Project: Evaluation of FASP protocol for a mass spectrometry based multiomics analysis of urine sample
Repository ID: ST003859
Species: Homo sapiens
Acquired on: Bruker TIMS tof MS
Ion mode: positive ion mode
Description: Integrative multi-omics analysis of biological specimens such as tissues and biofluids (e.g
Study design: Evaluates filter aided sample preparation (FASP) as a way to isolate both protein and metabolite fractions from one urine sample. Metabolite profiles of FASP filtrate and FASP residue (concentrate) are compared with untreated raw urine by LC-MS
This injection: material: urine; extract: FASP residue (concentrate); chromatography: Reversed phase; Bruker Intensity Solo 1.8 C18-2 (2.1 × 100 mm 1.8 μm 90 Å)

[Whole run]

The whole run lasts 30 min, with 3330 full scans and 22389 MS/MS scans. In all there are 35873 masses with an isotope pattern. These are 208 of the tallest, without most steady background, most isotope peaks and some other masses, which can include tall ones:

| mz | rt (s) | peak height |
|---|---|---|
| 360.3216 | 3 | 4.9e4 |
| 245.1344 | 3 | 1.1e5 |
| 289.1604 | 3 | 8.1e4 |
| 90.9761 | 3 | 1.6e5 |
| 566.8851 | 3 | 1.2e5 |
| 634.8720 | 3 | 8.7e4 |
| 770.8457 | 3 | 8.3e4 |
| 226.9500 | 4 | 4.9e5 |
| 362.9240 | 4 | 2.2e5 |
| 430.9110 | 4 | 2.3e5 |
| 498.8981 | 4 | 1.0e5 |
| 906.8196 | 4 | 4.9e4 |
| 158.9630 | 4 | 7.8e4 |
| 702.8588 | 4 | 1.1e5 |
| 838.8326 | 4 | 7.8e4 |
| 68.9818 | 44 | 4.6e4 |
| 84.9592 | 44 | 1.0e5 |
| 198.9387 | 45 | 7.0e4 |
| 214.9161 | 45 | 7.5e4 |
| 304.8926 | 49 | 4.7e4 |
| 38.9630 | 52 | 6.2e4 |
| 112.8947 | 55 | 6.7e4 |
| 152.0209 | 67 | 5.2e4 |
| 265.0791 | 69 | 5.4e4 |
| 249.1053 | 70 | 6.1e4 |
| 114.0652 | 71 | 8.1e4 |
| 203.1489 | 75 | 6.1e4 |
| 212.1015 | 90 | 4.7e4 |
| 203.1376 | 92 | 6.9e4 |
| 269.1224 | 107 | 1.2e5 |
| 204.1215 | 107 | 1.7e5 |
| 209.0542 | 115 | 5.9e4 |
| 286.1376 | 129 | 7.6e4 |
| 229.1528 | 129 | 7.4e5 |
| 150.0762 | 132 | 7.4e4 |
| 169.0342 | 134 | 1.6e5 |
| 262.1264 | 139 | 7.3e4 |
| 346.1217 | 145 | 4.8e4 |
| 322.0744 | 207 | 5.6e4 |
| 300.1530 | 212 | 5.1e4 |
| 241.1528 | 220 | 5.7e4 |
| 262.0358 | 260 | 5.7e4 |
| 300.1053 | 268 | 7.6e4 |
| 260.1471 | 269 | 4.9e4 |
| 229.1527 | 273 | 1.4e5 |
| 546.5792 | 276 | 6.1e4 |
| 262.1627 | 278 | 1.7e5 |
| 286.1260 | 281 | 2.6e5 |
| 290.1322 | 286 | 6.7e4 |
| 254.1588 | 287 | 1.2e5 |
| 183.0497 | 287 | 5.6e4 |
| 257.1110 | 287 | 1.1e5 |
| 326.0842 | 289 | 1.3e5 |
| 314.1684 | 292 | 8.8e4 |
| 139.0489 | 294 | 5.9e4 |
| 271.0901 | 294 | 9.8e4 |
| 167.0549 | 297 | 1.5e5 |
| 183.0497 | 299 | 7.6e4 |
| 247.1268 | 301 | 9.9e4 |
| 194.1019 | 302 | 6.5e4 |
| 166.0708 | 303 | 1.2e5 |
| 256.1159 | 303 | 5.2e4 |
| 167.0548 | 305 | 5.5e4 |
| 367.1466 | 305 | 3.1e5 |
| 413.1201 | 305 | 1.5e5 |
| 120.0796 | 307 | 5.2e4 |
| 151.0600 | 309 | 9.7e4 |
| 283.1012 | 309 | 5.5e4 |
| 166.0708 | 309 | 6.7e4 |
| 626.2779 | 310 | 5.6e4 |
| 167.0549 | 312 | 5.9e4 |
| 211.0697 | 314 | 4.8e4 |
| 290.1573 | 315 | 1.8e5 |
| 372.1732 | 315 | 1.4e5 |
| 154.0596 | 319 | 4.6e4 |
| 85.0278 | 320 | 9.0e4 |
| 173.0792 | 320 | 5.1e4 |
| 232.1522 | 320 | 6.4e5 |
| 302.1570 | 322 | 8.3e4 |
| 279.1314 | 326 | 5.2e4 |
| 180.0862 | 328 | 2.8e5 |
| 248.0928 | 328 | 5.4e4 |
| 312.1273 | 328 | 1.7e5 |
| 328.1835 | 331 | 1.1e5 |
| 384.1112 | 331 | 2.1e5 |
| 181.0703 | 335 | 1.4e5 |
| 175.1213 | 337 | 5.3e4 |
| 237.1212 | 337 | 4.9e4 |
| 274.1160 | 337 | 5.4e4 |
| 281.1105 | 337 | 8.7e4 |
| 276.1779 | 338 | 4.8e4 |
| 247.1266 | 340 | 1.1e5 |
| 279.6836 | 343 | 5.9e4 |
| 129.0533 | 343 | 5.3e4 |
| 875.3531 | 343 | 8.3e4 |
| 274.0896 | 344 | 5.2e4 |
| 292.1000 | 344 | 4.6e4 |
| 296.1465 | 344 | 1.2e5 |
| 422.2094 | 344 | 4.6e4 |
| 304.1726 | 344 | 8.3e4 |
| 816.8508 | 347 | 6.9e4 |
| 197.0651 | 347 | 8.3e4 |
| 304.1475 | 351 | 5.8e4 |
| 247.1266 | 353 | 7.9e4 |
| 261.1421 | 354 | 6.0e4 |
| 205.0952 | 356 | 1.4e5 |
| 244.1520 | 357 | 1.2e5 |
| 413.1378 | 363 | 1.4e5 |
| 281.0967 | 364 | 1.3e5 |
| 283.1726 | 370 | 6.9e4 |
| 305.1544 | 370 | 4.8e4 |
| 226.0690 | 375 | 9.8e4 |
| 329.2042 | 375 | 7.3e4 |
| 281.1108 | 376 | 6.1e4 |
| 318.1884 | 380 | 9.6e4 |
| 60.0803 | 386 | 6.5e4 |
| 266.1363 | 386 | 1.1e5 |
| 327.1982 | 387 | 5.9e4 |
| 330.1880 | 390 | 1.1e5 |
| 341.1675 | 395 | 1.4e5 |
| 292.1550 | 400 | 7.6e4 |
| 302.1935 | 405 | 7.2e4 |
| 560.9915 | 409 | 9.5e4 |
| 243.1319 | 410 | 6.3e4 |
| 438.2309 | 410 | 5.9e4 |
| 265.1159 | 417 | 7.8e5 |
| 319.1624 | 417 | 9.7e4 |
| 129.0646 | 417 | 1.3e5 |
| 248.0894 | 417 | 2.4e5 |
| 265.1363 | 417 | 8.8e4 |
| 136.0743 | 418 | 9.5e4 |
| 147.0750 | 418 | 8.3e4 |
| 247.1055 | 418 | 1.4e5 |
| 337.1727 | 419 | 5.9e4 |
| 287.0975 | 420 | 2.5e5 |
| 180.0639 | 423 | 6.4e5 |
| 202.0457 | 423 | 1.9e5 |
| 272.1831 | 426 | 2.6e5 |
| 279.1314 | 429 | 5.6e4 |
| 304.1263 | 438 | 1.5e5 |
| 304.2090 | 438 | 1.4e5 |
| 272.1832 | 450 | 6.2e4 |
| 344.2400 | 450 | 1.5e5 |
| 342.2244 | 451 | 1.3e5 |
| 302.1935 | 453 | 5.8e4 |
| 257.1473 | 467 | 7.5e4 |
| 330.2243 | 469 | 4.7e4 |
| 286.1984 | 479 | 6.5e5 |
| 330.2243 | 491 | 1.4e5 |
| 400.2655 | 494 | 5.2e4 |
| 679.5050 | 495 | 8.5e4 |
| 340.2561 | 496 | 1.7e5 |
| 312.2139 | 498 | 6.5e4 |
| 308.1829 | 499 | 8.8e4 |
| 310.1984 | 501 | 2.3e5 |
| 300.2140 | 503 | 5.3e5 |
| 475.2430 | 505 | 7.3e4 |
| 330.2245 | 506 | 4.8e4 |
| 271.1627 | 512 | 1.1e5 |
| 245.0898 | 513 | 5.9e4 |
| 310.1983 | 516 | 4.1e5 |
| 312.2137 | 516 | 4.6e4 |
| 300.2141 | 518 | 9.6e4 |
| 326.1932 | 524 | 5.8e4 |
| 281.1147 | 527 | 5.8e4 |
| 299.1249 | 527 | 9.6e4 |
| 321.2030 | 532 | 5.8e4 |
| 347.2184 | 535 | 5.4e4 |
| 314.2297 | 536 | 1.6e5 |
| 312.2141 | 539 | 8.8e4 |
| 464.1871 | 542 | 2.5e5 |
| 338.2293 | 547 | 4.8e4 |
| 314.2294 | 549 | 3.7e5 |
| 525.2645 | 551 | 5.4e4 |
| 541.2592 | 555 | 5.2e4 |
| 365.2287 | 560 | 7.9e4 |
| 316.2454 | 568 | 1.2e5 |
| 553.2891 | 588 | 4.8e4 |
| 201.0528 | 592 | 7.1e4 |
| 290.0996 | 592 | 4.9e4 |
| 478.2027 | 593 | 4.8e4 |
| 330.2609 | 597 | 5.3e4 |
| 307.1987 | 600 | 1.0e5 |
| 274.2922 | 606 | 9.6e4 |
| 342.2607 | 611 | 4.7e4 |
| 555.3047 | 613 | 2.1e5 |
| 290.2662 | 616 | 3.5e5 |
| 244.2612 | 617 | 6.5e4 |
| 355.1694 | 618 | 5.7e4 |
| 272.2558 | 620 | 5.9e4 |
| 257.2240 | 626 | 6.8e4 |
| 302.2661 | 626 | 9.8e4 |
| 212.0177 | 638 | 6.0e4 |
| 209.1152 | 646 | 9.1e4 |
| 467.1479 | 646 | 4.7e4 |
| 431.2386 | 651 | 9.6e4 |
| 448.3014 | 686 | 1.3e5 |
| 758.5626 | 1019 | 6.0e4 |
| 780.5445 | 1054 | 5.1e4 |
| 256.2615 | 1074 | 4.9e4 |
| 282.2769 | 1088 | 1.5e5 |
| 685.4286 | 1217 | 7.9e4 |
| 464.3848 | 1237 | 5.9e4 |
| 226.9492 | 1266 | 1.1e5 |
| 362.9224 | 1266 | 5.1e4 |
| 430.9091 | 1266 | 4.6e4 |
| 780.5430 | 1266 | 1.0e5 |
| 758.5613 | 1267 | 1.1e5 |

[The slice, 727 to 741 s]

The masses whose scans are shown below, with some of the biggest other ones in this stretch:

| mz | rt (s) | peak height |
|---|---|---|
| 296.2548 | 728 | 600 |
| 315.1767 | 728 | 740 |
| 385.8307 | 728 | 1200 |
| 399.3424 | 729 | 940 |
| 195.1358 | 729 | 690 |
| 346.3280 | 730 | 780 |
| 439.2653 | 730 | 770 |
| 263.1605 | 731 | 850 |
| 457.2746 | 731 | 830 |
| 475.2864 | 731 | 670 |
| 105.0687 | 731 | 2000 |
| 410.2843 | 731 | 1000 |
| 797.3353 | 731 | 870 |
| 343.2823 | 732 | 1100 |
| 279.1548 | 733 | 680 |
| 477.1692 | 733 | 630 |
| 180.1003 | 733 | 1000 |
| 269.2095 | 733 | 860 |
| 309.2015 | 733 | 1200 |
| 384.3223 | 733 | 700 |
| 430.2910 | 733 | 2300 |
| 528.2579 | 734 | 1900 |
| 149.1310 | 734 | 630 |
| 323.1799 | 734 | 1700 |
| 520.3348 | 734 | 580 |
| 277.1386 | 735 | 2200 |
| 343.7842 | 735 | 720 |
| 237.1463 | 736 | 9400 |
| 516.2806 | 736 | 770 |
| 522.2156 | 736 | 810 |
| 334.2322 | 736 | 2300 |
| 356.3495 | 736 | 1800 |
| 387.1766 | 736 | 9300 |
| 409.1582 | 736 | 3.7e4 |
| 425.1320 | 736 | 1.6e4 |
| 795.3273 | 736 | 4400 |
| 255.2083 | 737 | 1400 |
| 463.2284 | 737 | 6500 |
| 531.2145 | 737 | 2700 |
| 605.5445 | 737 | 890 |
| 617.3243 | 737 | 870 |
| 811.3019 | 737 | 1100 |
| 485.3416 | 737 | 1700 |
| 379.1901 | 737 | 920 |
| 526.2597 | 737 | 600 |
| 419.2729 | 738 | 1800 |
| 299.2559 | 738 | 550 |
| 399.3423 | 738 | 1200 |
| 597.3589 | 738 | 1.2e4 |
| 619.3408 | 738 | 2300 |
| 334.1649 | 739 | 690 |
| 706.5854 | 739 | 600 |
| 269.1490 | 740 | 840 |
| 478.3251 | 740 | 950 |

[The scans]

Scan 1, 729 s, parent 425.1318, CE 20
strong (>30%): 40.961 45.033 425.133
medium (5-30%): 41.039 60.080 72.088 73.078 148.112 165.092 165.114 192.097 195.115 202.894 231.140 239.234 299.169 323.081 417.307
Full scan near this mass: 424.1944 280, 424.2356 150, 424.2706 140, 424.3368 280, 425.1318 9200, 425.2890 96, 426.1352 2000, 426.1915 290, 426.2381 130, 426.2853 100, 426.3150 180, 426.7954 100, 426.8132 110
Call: Tentative composition C22H26KO6+. Another ion of the same compound would help confirm this.

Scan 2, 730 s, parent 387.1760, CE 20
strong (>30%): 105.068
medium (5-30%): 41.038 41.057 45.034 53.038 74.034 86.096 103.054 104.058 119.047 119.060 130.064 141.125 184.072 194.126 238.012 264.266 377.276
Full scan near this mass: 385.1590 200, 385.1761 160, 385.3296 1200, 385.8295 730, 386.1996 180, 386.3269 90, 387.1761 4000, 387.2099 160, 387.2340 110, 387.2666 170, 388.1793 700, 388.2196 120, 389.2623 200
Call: Comes out with scan 1, and together they fit one molecule, C22H26O6, as [M+K]+ there and [M+H]+ here. Without that clue: Fragments with one fitting formula: 130.064 C9H8N+, 119.060 C7H7N2+, 86.096 C5H12N+, 53.038 C4H5+, 41.038 C3H5+.

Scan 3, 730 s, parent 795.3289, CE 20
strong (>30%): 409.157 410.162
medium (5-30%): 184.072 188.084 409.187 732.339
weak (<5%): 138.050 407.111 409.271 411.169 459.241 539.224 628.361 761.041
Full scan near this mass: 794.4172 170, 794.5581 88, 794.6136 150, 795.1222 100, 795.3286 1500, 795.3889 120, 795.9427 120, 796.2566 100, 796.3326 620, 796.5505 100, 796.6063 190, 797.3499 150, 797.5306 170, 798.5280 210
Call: Appears at about the same time as scan 1, and the two masses fit one molecule, C22H26O6, as [M+K]+ there and [2M+Na]+ here. The ion is then C44H52NaO12+.

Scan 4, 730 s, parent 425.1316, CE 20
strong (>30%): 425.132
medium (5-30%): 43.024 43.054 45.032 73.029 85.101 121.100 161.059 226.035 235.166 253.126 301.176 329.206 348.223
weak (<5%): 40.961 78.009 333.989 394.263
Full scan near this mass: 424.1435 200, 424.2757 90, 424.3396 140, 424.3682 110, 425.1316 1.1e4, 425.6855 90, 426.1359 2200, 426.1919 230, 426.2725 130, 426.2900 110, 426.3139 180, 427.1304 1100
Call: Tentative composition C22H26KO6+. Another ion of the same compound would help confirm this.

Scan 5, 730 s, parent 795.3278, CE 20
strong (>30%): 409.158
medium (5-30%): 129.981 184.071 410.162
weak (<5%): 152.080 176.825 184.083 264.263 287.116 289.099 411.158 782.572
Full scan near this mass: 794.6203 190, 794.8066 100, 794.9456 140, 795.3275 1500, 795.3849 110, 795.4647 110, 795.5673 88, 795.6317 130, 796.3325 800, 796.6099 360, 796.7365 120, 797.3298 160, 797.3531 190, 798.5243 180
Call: Appears at about the same time as scan 1, and together they fit one molecule, C22H26O6, as [M+K]+ there and [2M+Na]+ here. [2M+Na]+ of C22H26O6; best candidate, uncertain: Cc1ccc(C2OC3COC(c4ccc(C)cc4)OC3C(C(O)CO)O2)cc1. Another ion of the same compound would help confirm this. (p = 0.55).
Assigned peaks:
  409.158 C22H26NaO6+

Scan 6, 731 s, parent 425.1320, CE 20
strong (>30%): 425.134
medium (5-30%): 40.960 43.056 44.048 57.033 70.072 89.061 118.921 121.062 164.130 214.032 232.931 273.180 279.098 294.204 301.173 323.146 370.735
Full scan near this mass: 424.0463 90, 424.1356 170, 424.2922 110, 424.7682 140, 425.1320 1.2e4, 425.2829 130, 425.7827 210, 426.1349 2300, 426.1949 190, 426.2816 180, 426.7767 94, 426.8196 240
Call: Elutes with scan 5, and the two masses fit one molecule, C22H26O6, as [2M+Na]+ there and [M+K]+ here. That would make the ion C22H26KO6+.

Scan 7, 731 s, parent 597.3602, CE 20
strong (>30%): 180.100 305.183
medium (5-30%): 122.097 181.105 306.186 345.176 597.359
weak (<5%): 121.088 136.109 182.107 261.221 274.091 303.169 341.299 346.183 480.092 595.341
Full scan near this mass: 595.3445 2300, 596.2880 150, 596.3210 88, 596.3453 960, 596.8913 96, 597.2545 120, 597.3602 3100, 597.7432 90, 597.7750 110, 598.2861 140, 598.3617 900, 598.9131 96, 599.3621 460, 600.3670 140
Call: [M+H]+ of C33H48N4O6; best candidate, uncertain: Stercobilinogen, CCC1C(=O)NC(Cc2[nH]c(Cc3[nH]c(CC4NC(=O)C(C)C4CC)c(C)c3CCC(=O)O)c(CCC(=O)O)c2C)C1C. (p = 0.67). Likely class: Tetrapyrroles and derivatives. This scan alone may not settle the call.
Assigned peaks:
  180.100 C10H14NO2+
  303.169 C17H23N2O3+
  305.183 C17H25N2O3+
  597.359 C33H49N4O6+ precursor
Chance of each structure for C33H48N4O6 [M+H]+:
  67% Stercobilinogen, CCC1C(=O)NC(Cc2[nH]c(Cc3[nH]c(CC4NC(=O)C(C)C4CC)c(C)c3CCC(=O)O)c(CCC(=O)O)c2C)C1C
  33% something else

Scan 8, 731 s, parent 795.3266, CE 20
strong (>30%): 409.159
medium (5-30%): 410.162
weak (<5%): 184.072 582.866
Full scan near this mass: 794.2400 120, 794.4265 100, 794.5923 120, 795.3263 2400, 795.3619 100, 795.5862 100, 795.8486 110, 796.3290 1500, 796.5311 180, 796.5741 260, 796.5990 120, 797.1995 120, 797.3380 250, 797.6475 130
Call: Appears at about the same time as scan 1, and the two masses fit one molecule, C22H26O6, as [M+K]+ there and [2M+Na]+ here. So this ion is probably C44H52NaO12+.
Assigned peaks:
  409.159 C22H26NaO6+

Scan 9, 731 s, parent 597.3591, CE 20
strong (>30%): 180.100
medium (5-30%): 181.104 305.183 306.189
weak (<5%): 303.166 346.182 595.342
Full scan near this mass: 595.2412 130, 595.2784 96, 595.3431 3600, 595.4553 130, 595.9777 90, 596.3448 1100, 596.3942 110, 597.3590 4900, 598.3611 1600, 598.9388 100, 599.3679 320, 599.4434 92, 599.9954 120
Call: Likely Stercobilinogen, CCC1C(=O)NC(Cc2[nH]c(Cc3[nH]c(CC4NC(=O)C(C)C4CC)c(C)c3CCC(=O)O)c(CCC(=O)O)c2C)C1C (C33H48N4O6, [M+H]+). (p = 0.71). Likely class: Tetrapyrroles and derivatives.
Assigned peaks:
  180.100 C10H14NO2+
  305.183 C17H25N2O3+
  306.189 C14H28NO6+
Chance of each structure for C33H48N4O6 [M+H]+:
  71% Stercobilinogen, CCC1C(=O)NC(Cc2[nH]c(Cc3[nH]c(CC4NC(=O)C(C)C4CC)c(C)c3CCC(=O)O)c(CCC(=O)O)c2C)C1C
  29% something else

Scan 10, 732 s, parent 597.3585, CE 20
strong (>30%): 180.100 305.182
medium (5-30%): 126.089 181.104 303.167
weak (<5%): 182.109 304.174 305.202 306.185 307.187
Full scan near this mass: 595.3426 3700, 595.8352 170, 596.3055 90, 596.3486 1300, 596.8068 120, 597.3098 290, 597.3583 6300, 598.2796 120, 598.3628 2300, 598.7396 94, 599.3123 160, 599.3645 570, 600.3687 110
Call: Likely Stercobilinogen, CCC1C(=O)NC(Cc2[nH]c(Cc3[nH]c(CC4NC(=O)C(C)C4CC)c(C)c3CCC(=O)O)c(CCC(=O)O)c2C)C1C (C33H48N4O6, [M+H]+). (p = 0.70). Likely class: Tetrapyrroles and derivatives.
Assigned peaks:
  180.100 C10H14NO2+
  303.167 C17H23N2O3+
  304.174 C14H26NO6+
Chance of each structure for C33H48N4O6 [M+H]+:
  70% Stercobilinogen, CCC1C(=O)NC(Cc2[nH]c(Cc3[nH]c(CC4NC(=O)C(C)C4CC)c(C)c3CCC(=O)O)c(CCC(=O)O)c2C)C1C
  30% something else

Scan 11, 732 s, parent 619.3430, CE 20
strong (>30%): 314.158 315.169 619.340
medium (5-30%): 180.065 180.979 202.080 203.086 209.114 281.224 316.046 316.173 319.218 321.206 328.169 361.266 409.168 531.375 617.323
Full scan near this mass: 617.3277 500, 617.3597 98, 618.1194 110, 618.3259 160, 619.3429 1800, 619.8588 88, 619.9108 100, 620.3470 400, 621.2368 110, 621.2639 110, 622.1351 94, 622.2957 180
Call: Elutes with scan 9, and together they fit one molecule, C33H48N4O6, as [M+H]+ there and [M+Na]+ here. Likely Stercobilinogen, CCC1C(=O)NC(Cc2[nH]c(Cc3[nH]c(CC4NC(=O)C(C)C4CC)c(C)c3CCC(=O)O)c(CCC(=O)O)c2C)C1C (C33H48N4O6, [M+Na]+). This scan alone may not settle the call. (p = 0.71).
Assigned peaks:
  180.065 C9H10NO3+
  202.080 C7H12N3O4+
  209.114 C10H15N3O2+•
  281.224 C21H29+
  314.158 C15H24NO6+
  315.169 C21H24NaO+
  321.206 C20H25N4+
  619.340 C33H48N4NaO6+ precursor
Chance of each structure for C33H48N4O6 [M+Na]+:
  71% Stercobilinogen, CCC1C(=O)NC(Cc2[nH]c(Cc3[nH]c(CC4NC(=O)C(C)C4CC)c(C)c3CCC(=O)O)c(CCC(=O)O)c2C)C1C
  29% something else

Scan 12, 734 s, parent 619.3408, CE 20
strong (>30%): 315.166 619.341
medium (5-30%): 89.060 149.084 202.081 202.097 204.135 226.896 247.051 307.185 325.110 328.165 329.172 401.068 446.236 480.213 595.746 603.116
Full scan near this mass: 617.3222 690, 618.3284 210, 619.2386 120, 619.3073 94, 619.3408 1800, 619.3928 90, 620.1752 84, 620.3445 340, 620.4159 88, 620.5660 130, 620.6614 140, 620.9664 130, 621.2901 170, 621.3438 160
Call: Comes out with scan 9, and the two masses fit one molecule, C33H48N4O6, as [M+H]+ there and [M+Na]+ here. Likely Stercobilinogen, CCC1C(=O)NC(Cc2[nH]c(Cc3[nH]c(CC4NC(=O)C(C)C4CC)c(C)c3CCC(=O)O)c(CCC(=O)O)c2C)C1C (C33H48N4O6, [M+Na]+). This scan alone may not settle the call. (p = 0.72).
Assigned peaks:
  202.097 C11H12N3O+
  204.135 C11H19NNaO+
  315.166 C16H24N2NaO3+
  325.110 C11H18N4NaO6+
  328.165 C21H23NNaO+
  446.236 C22H35N2NaO6+•
  619.341 C33H48N4NaO6+ precursor
Chance of each structure for C33H48N4O6 [M+Na]+:
  72% Stercobilinogen, CCC1C(=O)NC(Cc2[nH]c(Cc3[nH]c(CC4NC(=O)C(C)C4CC)c(C)c3CCC(=O)O)c(CCC(=O)O)c2C)C1C
  28% something else

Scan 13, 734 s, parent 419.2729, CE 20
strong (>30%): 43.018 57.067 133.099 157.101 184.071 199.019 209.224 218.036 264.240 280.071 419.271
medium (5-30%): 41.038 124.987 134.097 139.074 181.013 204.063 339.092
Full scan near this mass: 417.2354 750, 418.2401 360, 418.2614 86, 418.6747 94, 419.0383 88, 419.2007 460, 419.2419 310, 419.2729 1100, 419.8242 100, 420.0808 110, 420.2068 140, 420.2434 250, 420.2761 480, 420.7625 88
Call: Fragments with one fitting formula: 43.018 C2H3O+, 41.038 C3H5+. The spectrum may be mixed.

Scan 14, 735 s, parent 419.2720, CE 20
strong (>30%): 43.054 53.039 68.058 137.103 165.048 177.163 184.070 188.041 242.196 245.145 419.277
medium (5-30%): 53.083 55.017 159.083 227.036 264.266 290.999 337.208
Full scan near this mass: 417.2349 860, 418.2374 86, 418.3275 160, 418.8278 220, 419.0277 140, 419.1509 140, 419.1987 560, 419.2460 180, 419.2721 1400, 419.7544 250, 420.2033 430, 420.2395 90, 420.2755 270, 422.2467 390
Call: Fragments with one fitting formula: 55.017 C3H3O+, 43.054 C3H7+. The spectrum may be mixed.

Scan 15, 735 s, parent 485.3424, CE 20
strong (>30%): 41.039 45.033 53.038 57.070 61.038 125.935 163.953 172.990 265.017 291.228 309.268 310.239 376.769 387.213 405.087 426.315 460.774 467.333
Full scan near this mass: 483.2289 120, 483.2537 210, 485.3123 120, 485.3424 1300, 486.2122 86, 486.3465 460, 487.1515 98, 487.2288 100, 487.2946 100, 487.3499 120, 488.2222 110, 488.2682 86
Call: Tentative composition C27H49O7+. Much of the strong signal is not assigned to this ion.

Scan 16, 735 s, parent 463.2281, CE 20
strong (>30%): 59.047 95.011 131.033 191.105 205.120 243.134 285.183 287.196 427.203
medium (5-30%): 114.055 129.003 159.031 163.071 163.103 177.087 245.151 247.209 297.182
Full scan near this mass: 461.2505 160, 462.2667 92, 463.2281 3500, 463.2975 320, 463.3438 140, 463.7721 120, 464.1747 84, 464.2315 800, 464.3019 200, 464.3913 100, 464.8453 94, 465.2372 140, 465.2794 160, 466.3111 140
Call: Tentative composition C25H35O8+. This scan alone may not settle the call. Much of the strong signal is not assigned to this ion.

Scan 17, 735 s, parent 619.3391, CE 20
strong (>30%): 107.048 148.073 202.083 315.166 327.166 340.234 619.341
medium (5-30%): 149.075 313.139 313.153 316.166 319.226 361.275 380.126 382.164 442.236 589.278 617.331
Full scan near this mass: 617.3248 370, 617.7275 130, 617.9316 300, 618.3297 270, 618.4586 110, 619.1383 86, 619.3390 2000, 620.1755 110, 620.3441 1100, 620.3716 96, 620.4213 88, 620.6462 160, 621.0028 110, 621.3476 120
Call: Comes out with scan 9, and together they fit one molecule, C33H48N4O6, as [M+H]+ there and [M+Na]+ here. Likely Stercobilinogen, CCC1C(=O)NC(Cc2[nH]c(Cc3[nH]c(CC4NC(=O)C(C)C4CC)c(C)c3CCC(=O)O)c(CCC(=O)O)c2C)C1C (C33H48N4O6, [M+Na]+). This scan alone may not settle the call. (p = 0.72).
Assigned peaks:
  107.048 C7H7O+
  148.073 C7H8N4+•
  202.083 C10H13NNaO2+
  313.153 C18H21N2O3+
  315.166 C16H24N2NaO3+
  319.226 C21H30NNa+•
  327.166 C17H24N2NaO3+
  340.234 C19H31N3NaO+
  619.341 C33H48N4NaO6+ precursor
Chance of each structure for C33H48N4O6 [M+Na]+:
  72% Stercobilinogen, CCC1C(=O)NC(Cc2[nH]c(Cc3[nH]c(CC4NC(=O)C(C)C4CC)c(C)c3CCC(=O)O)c(CCC(=O)O)c2C)C1C
  28% something else

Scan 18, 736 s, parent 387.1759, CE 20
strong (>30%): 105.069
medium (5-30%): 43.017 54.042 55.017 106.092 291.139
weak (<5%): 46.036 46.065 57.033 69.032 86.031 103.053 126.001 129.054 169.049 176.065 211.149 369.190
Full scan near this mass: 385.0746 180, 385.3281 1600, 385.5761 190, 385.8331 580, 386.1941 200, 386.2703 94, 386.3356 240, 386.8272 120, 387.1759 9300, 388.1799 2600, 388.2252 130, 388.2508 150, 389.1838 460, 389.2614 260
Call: Comes out with scan 5, and together they fit one molecule, C22H26O6, as [2M+Na]+ there and [M+H]+ here. The ion is then C22H27O6+.
Assigned peaks:
  43.017 C2H3O+
  55.017 C3H3O+
  57.033 C3H5O+
  69.032 C4H5O+
  105.069 C8H9+
Chance of each structure for C22H26O6 [M+H]+:
  38% Cc1ccc(C2OC3COC(c4ccc(C)cc4)OC3C(C(O)CO)O2)cc1
  4% Cc1cccc(C2OC3COC(c4cccc(C)c4)OC3C(C(O)CO)O2)c1
  58% something else

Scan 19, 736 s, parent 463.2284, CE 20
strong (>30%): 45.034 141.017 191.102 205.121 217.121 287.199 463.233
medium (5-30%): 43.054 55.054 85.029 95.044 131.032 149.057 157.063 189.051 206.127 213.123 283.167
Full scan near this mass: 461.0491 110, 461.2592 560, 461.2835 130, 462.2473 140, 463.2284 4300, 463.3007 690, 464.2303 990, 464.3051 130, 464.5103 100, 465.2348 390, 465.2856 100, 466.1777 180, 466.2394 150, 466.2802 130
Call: Tentative composition C25H35O8+. (p = 0.54).
Assigned peaks:
  43.054 C3H7+
  45.034 C2H5O+
  55.054 C4H7+
  131.032 C5H7O4+
  141.017 C6H5O4+
  157.063 C11H9O+
  205.121 C13H17O2+
  217.121 C14H17O2+
  283.167 C19H23O2+
  287.199 C19H27O2+
  463.233 C25H35O8+ precursor

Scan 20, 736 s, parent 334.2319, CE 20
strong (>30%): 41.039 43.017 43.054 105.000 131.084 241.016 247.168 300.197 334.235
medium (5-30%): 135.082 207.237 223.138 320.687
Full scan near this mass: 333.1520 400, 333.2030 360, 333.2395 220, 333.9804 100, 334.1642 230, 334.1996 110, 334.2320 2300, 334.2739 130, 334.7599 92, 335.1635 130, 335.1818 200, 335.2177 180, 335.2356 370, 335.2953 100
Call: Fragments with one fitting formula: 43.054 C3H7+, 43.017 C2H3O+.

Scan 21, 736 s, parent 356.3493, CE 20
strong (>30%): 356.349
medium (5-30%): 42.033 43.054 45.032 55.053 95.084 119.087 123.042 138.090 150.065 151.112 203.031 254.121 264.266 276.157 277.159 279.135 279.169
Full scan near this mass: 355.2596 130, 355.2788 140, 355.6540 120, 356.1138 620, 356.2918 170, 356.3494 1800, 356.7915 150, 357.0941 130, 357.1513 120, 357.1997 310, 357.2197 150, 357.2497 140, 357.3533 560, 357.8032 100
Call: Tentative composition C22H46NO2+.

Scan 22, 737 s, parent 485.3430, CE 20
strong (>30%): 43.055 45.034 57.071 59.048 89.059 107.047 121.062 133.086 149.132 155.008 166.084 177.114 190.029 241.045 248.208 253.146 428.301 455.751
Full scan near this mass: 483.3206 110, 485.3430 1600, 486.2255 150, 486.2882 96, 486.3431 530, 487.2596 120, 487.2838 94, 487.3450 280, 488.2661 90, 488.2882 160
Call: Tentative composition C27H49O7+. The call may need more than this one scan.

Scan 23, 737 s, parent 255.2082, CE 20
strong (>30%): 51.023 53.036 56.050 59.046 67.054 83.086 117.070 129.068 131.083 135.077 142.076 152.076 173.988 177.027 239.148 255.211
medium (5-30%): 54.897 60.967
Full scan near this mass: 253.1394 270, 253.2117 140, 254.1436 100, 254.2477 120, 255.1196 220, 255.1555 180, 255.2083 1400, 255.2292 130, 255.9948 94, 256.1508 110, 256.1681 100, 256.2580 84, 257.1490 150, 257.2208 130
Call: Fragments with one fitting formula: 67.054 C5H7+.

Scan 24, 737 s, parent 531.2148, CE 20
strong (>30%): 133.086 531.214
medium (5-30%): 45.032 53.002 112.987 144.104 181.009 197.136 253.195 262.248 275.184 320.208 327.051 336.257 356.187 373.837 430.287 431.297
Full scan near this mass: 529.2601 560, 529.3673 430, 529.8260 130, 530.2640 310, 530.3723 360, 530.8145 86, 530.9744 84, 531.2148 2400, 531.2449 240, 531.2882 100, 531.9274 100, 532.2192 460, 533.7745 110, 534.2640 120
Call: Tentative composition C26H36NaO10+. Another ion of the same compound would help confirm this.

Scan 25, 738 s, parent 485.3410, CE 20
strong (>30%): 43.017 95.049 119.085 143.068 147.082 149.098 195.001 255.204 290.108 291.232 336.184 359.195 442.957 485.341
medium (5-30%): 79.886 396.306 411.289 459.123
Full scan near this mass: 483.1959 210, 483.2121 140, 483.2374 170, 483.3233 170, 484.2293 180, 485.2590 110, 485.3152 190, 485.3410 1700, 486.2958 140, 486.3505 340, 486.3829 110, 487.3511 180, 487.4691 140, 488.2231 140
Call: Fragments with one fitting formula: 95.049 C6H7O+, 43.017 C2H3O+.

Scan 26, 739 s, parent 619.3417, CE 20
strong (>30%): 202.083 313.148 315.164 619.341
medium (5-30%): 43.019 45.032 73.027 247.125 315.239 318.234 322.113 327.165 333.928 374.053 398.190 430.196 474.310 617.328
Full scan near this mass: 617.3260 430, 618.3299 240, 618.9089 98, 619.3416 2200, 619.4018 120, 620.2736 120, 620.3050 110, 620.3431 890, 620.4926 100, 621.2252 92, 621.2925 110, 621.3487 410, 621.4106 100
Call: Elutes with scan 9, and together they fit one molecule, C33H48N4O6, as [M+H]+ there and [M+Na]+ here. Likely Stercobilinogen, CCC1C(=O)NC(Cc2[nH]c(Cc3[nH]c(CC4NC(=O)C(C)C4CC)c(C)c3CCC(=O)O)c(CCC(=O)O)c2C)C1C (C33H48N4O6, [M+Na]+). This scan alone may not settle the call. (p = 0.72).
Assigned peaks:
  45.032 C2H5O+
  73.027 C3H5O2+
  202.083 C10H13NNaO2+
  247.125 C8H20N2NaO5+
  313.148 C13H21N4O5+
  315.164 C13H23N4O5+
  315.239 C18H32N2NaO+
  322.113 C16H17N3NaO3+
  619.341 C33H48N4NaO6+ precursor
Chance of each structure for C33H48N4O6 [M+Na]+:
  72% Stercobilinogen, CCC1C(=O)NC(Cc2[nH]c(Cc3[nH]c(CC4NC(=O)C(C)C4CC)c(C)c3CCC(=O)O)c(CCC(=O)O)c2C)C1C
  28% something else

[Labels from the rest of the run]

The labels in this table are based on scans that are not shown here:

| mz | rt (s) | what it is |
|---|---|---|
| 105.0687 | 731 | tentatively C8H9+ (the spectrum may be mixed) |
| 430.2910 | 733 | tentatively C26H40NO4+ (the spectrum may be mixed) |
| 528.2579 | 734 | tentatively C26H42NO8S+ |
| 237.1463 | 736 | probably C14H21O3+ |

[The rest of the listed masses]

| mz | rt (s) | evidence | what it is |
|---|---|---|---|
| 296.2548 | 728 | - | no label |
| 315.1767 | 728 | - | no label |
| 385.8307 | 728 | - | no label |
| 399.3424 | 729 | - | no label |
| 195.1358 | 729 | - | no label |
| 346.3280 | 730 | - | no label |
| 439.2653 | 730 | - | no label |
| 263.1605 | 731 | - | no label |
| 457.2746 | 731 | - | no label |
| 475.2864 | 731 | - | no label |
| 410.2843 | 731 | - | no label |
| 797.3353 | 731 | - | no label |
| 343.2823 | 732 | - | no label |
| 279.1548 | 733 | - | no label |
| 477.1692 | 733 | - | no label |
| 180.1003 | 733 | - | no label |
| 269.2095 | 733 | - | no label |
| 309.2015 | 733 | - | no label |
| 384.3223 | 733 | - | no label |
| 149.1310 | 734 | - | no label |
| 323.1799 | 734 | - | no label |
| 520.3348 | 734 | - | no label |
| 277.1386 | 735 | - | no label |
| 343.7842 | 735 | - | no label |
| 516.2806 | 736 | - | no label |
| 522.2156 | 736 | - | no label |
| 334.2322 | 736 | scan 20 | no label |
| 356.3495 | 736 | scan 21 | tentatively C22H46NO2+ |
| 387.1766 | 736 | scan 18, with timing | probably [M+H]+ of the molecule that gives 795.3273 (C22H26O6) |
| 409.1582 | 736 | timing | probably [M+Na]+ of the molecule that gives 795.3273 (C22H26O6) |
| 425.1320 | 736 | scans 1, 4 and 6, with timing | probably [M+K]+ of the molecule that gives 795.3273 (C22H26O6) |
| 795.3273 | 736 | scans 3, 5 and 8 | tentatively Cc1ccc(C2OC3COC(c4ccc(C)cc4)OC3C(C(O)CO)O2)cc1, C22H26O6 [2M+Na]+ |
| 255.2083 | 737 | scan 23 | no label |
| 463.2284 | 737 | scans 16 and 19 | tentatively C25H35O8+ (the spectrum may be mixed) |
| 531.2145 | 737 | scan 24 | tentatively C26H36NaO10+ |
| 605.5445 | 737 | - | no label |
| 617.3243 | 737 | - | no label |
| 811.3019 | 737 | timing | probably [2M+K]+ of the molecule that gives 795.3273 (C22H26O6) |
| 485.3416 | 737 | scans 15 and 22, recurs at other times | tentatively C27H49O7+ (the spectrum may be mixed) (perhaps background, or a peak's tail) |
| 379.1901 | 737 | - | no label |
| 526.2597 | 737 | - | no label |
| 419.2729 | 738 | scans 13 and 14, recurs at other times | no label (perhaps background, or a peak's tail) |
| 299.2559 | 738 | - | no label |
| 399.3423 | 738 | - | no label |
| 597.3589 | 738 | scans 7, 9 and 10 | likely Stercobilinogen, C33H48N4O6 [M+H]+ |
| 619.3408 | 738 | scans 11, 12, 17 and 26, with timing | probably [M+Na]+ of the molecule that gives 597.3589 (likely Stercobilinogen) |
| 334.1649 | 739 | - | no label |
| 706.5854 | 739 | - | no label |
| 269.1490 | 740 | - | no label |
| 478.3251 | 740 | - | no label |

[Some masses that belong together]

- At 736 s, 5 masses probably come from one molecule, tentatively Cc1ccc(C2OC3COC(c4ccc(C)cc4)OC3C(C(O)CO)O2)cc1 (C22H26O6): 795.3273 [2M+Na]+, 387.1766 [M+H]+, 409.1582 [M+Na]+, 425.1320 [M+K]+ and 811.3019 [2M+K]+.
- At 738 s, 2 masses probably come from one molecule, likely Stercobilinogen (C33H48N4O6): 597.3589 [M+H]+ and 619.3408 [M+Na]+.